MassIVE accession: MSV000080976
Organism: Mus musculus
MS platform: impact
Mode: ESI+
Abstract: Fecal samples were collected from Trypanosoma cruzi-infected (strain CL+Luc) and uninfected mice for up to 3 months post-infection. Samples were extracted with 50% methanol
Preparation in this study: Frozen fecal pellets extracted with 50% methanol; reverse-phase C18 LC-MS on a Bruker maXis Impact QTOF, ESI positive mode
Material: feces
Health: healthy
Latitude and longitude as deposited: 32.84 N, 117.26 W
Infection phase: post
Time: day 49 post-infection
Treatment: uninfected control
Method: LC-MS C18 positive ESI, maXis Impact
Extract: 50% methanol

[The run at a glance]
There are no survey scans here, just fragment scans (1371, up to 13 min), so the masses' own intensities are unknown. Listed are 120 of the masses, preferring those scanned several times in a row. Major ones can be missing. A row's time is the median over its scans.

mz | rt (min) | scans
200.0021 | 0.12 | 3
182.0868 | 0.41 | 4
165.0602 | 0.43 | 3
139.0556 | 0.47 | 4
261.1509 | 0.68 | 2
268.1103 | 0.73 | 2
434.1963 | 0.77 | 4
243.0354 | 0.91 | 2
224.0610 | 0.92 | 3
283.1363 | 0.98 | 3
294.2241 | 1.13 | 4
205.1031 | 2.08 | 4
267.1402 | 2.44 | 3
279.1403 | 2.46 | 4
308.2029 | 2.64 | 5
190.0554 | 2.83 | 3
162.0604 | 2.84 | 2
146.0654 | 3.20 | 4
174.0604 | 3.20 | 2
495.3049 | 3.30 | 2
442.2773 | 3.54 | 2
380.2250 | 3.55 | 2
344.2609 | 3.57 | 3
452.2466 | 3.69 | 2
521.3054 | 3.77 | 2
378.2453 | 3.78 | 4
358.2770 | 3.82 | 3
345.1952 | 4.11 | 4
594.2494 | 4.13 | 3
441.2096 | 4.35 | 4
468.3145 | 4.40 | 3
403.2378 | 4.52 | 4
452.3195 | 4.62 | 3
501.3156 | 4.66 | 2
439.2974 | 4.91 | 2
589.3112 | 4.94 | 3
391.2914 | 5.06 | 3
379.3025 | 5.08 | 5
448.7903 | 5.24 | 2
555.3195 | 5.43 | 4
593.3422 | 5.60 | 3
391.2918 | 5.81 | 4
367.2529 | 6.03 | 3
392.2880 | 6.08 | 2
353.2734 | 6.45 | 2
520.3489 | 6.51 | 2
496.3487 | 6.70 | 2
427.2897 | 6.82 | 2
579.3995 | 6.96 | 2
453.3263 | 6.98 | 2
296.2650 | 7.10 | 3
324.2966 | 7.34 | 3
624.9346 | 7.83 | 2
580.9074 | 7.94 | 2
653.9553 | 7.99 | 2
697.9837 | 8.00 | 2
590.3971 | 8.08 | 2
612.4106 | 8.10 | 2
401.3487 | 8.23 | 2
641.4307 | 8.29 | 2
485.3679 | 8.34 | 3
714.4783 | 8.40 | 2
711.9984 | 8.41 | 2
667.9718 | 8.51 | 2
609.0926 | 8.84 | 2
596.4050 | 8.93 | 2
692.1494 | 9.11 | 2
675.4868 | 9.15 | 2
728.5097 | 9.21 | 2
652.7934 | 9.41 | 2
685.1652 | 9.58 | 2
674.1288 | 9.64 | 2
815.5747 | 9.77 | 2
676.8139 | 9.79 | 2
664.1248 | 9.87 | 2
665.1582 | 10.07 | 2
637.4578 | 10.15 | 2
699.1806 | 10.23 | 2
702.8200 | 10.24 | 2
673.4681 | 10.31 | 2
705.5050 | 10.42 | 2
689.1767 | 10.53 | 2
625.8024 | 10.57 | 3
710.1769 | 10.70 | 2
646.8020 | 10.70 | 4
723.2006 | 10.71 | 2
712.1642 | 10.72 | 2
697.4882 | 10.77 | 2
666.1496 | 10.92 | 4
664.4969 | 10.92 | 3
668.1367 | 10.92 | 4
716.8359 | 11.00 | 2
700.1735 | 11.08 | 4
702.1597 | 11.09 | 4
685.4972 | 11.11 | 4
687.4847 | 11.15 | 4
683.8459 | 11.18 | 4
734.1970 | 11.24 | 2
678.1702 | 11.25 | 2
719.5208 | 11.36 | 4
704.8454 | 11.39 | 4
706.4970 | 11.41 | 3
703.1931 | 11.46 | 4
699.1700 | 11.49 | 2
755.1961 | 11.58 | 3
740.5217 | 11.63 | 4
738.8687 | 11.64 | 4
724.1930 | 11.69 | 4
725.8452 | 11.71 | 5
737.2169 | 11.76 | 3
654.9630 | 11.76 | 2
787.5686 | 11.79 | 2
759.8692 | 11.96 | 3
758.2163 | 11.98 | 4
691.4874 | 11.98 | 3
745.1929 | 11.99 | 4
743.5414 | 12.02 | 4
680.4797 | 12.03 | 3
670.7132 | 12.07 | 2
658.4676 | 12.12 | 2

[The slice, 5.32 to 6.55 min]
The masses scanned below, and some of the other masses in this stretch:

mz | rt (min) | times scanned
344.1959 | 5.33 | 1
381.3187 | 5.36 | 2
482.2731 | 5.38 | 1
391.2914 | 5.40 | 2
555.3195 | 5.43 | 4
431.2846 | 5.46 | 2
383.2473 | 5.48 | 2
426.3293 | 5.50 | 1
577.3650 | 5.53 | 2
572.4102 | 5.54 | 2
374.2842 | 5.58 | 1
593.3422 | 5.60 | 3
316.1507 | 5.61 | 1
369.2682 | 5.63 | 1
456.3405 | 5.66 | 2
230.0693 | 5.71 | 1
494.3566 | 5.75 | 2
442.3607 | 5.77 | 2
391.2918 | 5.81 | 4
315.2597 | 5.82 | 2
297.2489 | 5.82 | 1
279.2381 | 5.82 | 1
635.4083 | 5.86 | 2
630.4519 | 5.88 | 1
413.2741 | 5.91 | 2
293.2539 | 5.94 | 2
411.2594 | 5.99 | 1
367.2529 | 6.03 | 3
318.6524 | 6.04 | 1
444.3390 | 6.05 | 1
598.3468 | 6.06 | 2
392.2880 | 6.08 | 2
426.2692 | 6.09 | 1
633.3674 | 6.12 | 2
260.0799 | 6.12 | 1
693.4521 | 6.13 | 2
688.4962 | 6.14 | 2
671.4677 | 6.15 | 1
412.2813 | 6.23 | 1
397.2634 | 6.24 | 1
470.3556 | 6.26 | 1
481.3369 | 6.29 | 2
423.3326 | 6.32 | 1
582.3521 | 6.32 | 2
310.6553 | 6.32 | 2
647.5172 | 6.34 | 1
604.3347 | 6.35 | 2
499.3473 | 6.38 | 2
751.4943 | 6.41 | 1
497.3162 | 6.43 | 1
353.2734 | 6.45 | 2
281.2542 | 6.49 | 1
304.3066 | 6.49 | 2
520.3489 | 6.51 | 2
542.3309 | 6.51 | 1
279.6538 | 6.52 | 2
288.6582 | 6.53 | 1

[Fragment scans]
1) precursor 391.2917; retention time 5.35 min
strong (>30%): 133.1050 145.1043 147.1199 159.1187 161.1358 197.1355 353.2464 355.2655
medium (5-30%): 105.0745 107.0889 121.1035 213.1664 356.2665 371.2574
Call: By mass alone: 159.1187 C12H15+. No confident formula. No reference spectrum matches.

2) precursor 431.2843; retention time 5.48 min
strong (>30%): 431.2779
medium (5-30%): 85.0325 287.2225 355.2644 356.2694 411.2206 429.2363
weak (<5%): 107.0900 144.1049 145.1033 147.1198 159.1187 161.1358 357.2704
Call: By mass alone: 159.1187 C12H15+. No confident formula. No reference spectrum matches.

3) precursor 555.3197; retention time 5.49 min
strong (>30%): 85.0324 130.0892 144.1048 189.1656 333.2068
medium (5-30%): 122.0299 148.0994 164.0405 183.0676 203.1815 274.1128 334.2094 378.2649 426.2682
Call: No confident formula. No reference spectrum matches.

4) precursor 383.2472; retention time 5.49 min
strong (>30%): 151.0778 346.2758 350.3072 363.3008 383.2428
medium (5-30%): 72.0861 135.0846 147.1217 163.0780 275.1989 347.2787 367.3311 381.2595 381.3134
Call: No confident formula. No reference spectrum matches.

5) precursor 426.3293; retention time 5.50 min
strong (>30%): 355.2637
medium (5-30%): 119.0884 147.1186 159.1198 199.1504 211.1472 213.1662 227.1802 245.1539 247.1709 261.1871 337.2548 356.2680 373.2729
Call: By mass alone: 147.1186 C11H15+. No confident formula. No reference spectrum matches.

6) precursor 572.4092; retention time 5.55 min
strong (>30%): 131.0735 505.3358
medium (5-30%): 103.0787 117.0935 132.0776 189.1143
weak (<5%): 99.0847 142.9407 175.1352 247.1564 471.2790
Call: Formula candidates: C33H54N3O5+ 0.09. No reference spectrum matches.

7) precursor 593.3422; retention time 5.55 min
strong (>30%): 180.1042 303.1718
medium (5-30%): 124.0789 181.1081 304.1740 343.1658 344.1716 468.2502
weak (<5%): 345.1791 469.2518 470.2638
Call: [M+H]+ of C33H44N4O6; best candidate, uncertain: Urobilinogen, CCC1=C(C)C(Cc2[nH]c(Cc3[nH]c(CC4NC(=O)C(C)=C4CC)c(C)c3CCC(=O)O)c(CCC(=O)O)c2C)NC1=O. Likely class: Tetrapyrroles and derivatives.
Possible structures for C33H44N4O6 [M+H]+ (probability):
Urobilinogen, CCC1=C(C)C(Cc2[nH]c(Cc3[nH]c(CC4NC(=O)C(C)=C4CC)c(C)c3CCC(=O)O)c(CCC(=O)O)c2C)NC1=O 0.65
CCC1=C(C)C(Cc2[nH]c(Cc3[nH]c(CC4NC(=O)C(CC)=C4C)c(C)c3CCC(=O)O)c(CCC(=O)O)c2C)NC1=O 0.06
other 0.29
Annotated peaks:
180.1042 C10H14NO2+
303.1718 C17H23N2O3+
468.2502 C26H34N3O5+

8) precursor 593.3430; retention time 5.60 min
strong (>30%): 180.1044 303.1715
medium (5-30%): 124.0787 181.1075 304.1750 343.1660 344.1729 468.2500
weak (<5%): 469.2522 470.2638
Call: [M+H]+ of C33H44N4O6; best candidate, uncertain: Urobilinogen, CCC1=C(C)C(Cc2[nH]c(Cc3[nH]c(CC4NC(=O)C(C)=C4CC)c(C)c3CCC(=O)O)c(CCC(=O)O)c2C)NC1=O. Likely class: Tetrapyrroles and derivatives.
Possible structures for C33H44N4O6 [M+H]+ (probability):
Urobilinogen, CCC1=C(C)C(Cc2[nH]c(Cc3[nH]c(CC4NC(=O)C(C)=C4CC)c(C)c3CCC(=O)O)c(CCC(=O)O)c2C)NC1=O 0.65
CCC1=C(C)C(Cc2[nH]c(Cc3[nH]c(CC4NC(=O)C(CC)=C4C)c(C)c3CCC(=O)O)c(CCC(=O)O)c2C)NC1=O 0.06
other 0.29
Annotated peaks:
180.1044 C10H14NO2+
303.1715 C17H23N2O3+
468.2500 C26H34N3O5+

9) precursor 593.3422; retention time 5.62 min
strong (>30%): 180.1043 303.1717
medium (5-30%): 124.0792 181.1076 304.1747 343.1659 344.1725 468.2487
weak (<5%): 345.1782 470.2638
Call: [M+H]+ of C33H44N4O6; best candidate, uncertain: Urobilinogen, CCC1=C(C)C(Cc2[nH]c(Cc3[nH]c(CC4NC(=O)C(C)=C4CC)c(C)c3CCC(=O)O)c(CCC(=O)O)c2C)NC1=O. Likely class: Tetrapyrroles and derivatives.
Possible structures for C33H44N4O6 [M+H]+ (probability):
Urobilinogen, CCC1=C(C)C(Cc2[nH]c(Cc3[nH]c(CC4NC(=O)C(C)=C4CC)c(C)c3CCC(=O)O)c(CCC(=O)O)c2C)NC1=O 0.65
CCC1=C(C)C(Cc2[nH]c(Cc3[nH]c(CC4NC(=O)C(CC)=C4C)c(C)c3CCC(=O)O)c(CCC(=O)O)c2C)NC1=O 0.06
other 0.29
Annotated peaks:
180.1043 C10H14NO2+
303.1717 C17H23N2O3+
468.2487 C26H34N3O5+

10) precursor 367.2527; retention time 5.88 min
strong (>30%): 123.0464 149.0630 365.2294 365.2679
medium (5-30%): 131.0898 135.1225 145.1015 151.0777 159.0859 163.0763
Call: Tentative composition C21H35O5+. A better scan would help confirm this.

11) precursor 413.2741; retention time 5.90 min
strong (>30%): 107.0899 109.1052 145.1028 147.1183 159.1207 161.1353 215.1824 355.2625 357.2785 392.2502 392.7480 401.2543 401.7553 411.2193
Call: By mass alone: 147.1183 C11H15+, 145.1028 C11H13+. No confident formula. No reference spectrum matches.

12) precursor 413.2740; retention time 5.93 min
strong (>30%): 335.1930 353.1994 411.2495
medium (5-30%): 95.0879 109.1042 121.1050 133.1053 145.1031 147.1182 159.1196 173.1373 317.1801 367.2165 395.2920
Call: By mass alone: 147.1182 C11H15+, 145.1031 C11H13+. No confident formula. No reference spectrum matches.

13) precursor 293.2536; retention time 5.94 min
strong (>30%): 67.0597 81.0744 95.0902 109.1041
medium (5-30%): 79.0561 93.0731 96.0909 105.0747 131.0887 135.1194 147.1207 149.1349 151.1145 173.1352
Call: By mass alone: 79.0561 C6H7+. No confident formula. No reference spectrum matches.

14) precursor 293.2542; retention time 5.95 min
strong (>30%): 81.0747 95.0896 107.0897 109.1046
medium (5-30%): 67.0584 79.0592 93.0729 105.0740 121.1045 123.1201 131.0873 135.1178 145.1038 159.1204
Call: No confident formula. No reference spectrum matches.

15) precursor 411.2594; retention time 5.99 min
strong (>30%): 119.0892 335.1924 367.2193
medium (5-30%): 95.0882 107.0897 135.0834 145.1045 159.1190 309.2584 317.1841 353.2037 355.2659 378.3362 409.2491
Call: No confident formula. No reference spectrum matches.

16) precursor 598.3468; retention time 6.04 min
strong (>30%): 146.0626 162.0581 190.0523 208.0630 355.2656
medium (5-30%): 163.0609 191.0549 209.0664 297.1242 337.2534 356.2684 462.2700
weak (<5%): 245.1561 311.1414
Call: No confident formula. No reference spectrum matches. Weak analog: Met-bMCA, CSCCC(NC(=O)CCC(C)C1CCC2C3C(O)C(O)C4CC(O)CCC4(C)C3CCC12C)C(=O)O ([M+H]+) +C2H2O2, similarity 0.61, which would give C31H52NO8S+.

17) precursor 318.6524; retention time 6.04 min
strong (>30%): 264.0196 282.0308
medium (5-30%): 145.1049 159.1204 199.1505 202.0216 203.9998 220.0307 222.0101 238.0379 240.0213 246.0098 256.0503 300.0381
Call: No confident formula. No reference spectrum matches.

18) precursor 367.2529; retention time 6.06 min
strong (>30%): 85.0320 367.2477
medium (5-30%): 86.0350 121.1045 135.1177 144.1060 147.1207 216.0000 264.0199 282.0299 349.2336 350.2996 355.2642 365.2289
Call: Tentative composition C21H35O5+. A better scan would help confirm this. Much of the strong signal is not assigned to this ion.

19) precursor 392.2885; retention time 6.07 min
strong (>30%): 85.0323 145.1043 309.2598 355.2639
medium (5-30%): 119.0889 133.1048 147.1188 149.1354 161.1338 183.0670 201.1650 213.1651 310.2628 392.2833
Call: By mass alone: 161.1338 C12H17+, 147.1188 C11H15+. No confident formula. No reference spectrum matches.

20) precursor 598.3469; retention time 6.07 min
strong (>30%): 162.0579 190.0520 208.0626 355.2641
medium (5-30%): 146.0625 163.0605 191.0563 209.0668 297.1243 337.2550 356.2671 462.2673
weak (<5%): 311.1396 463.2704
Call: No confident formula. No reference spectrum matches. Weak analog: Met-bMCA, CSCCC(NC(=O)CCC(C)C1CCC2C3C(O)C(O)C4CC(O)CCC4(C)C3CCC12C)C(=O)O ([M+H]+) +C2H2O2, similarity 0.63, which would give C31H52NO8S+.

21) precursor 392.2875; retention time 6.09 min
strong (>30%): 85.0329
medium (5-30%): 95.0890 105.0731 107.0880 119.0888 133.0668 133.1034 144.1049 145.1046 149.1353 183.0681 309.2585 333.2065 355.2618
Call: No confident formula. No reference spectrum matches.

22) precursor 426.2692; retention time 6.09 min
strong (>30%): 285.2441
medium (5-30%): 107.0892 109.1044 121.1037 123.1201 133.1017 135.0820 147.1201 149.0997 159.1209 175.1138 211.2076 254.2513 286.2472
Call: Tentative composition C26H36NO4+. A better scan would help confirm this.

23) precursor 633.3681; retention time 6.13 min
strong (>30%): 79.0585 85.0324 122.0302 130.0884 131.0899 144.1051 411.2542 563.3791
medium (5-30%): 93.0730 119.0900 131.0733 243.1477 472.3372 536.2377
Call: By mass alone: 130.0884 C6H12NO2+. No confident formula. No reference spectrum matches.

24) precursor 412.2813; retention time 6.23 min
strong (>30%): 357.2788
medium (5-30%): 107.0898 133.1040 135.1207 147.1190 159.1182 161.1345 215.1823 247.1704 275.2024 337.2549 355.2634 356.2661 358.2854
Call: By mass alone: 159.1182 C12H15+. No confident formula. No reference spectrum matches.

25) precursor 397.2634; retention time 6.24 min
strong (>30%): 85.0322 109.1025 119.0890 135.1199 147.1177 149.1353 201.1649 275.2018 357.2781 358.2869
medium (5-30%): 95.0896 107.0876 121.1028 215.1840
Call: By mass alone: 147.1177 C11H15+, 121.1028 C9H13+, 109.1025 C8H13+, 107.0876 C8H11+. No confident formula. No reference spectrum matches.

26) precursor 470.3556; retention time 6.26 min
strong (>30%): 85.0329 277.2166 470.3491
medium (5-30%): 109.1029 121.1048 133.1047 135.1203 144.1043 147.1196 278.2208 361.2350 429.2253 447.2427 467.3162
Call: By mass alone: 144.1043 C7H14NO2+, 109.1029 C8H13+. No confident formula. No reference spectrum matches.

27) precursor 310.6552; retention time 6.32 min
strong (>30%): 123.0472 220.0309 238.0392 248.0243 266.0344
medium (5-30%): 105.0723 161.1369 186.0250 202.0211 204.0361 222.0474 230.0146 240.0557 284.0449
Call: No confident formula. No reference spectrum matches.

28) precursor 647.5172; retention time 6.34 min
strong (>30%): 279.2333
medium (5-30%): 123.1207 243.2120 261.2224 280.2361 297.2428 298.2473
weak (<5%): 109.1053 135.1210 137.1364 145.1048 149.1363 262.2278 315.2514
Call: Tentative composition C36H71O9+.
Annotated peaks:
243.2120 C18H27+
261.2224 C18H29O+
279.2333 C18H31O2+
297.2428 C18H33O3+

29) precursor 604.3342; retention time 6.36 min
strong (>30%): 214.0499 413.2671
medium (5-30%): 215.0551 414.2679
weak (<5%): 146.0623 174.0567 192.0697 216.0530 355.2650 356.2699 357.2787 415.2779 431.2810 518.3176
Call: Tentative composition C34H47NNaO7+.
Possible structures for C34H47NO7 [M+Na]+ (probability):
CC(CCC(=O)O)C1CCC2C3C(O)CC4CC(OC(=O)CC5C(=O)Nc6ccccc65)CCC4(C)C3CC(O)C12C (in silico) 0.23
other 0.77
Annotated peaks:
413.2671 C24H38NaO4+

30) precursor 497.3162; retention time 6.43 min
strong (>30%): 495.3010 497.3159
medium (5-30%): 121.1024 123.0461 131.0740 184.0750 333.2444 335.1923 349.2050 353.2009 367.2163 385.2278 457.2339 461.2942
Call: Mass differences fit 2 H2O to 461.2942. By mass alone: 121.1024 C9H13+. Formula candidates: C26H46N2O5P+ 0.11. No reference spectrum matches.

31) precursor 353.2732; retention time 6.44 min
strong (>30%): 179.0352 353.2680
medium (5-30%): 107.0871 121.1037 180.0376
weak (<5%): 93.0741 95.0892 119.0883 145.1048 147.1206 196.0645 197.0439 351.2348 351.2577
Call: Tentative composition C21H37O4+. A better scan would help confirm this.

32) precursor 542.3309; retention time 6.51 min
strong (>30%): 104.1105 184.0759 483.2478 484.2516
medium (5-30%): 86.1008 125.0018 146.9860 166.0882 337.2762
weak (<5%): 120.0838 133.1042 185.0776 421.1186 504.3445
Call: C26H50NNaO7P+; most likely C26H50NO7P as [M+Na]+. No structure assigned. Likely class: Glycerophospholipids.
Annotated peaks:
146.9860 C4H4O4P+
166.0882 C9H12NO2+
483.2478 C23H41NaO7P+ loss of C3H9N

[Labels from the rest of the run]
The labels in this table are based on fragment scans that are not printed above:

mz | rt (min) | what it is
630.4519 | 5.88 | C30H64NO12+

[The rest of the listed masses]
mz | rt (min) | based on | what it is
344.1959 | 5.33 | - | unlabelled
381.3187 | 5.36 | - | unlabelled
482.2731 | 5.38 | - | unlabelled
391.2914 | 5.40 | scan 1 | unlabelled
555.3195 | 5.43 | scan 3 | unlabelled
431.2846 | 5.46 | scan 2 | unlabelled
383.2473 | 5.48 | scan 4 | unlabelled
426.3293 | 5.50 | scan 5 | unlabelled
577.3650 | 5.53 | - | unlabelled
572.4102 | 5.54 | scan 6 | unlabelled
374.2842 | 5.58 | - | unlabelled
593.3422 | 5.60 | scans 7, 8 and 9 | tentatively Urobilinogen, C33H44N4O6 [M+H]+
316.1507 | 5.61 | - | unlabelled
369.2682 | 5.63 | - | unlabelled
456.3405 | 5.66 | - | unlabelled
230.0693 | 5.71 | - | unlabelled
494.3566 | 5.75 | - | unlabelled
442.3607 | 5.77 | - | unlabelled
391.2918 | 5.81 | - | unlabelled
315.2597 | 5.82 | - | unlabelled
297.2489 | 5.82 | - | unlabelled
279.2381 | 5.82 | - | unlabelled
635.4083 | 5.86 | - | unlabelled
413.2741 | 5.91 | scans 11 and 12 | unlabelled
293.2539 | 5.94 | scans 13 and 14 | unlabelled
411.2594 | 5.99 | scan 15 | unlabelled
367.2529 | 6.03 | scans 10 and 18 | tentatively C21H35O5+
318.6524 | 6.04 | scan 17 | unlabelled
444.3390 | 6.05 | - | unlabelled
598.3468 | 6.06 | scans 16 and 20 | unlabelled
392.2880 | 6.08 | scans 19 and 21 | unlabelled
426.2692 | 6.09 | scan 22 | tentatively C26H36NO4+
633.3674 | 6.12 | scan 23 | unlabelled
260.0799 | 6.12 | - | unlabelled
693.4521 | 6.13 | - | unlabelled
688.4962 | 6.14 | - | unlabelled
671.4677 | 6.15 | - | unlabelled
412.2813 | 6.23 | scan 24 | unlabelled
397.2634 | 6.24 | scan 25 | unlabelled
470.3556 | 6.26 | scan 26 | unlabelled
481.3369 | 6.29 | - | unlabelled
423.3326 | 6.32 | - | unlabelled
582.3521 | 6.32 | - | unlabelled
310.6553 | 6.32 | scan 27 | unlabelled
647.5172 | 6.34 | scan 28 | tentatively C36H71O9+
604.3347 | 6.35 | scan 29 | tentatively C34H47NNaO7+
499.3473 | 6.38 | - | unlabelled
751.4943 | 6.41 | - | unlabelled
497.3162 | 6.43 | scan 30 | unlabelled
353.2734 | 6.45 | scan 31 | tentatively C21H37O4+
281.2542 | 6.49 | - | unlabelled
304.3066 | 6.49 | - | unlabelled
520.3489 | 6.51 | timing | probably [M+H]+ of the molecule that gives 542.3309 (C26H50NO7P)
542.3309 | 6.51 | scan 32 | probably C26H50NO7P [M+Na]+
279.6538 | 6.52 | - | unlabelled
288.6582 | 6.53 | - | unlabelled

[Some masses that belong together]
- At 6.51 min, 2 masses probably come from one molecule, C26H50NO7P: 542.3309 [M+Na]+ and 520.3489 [M+H]+.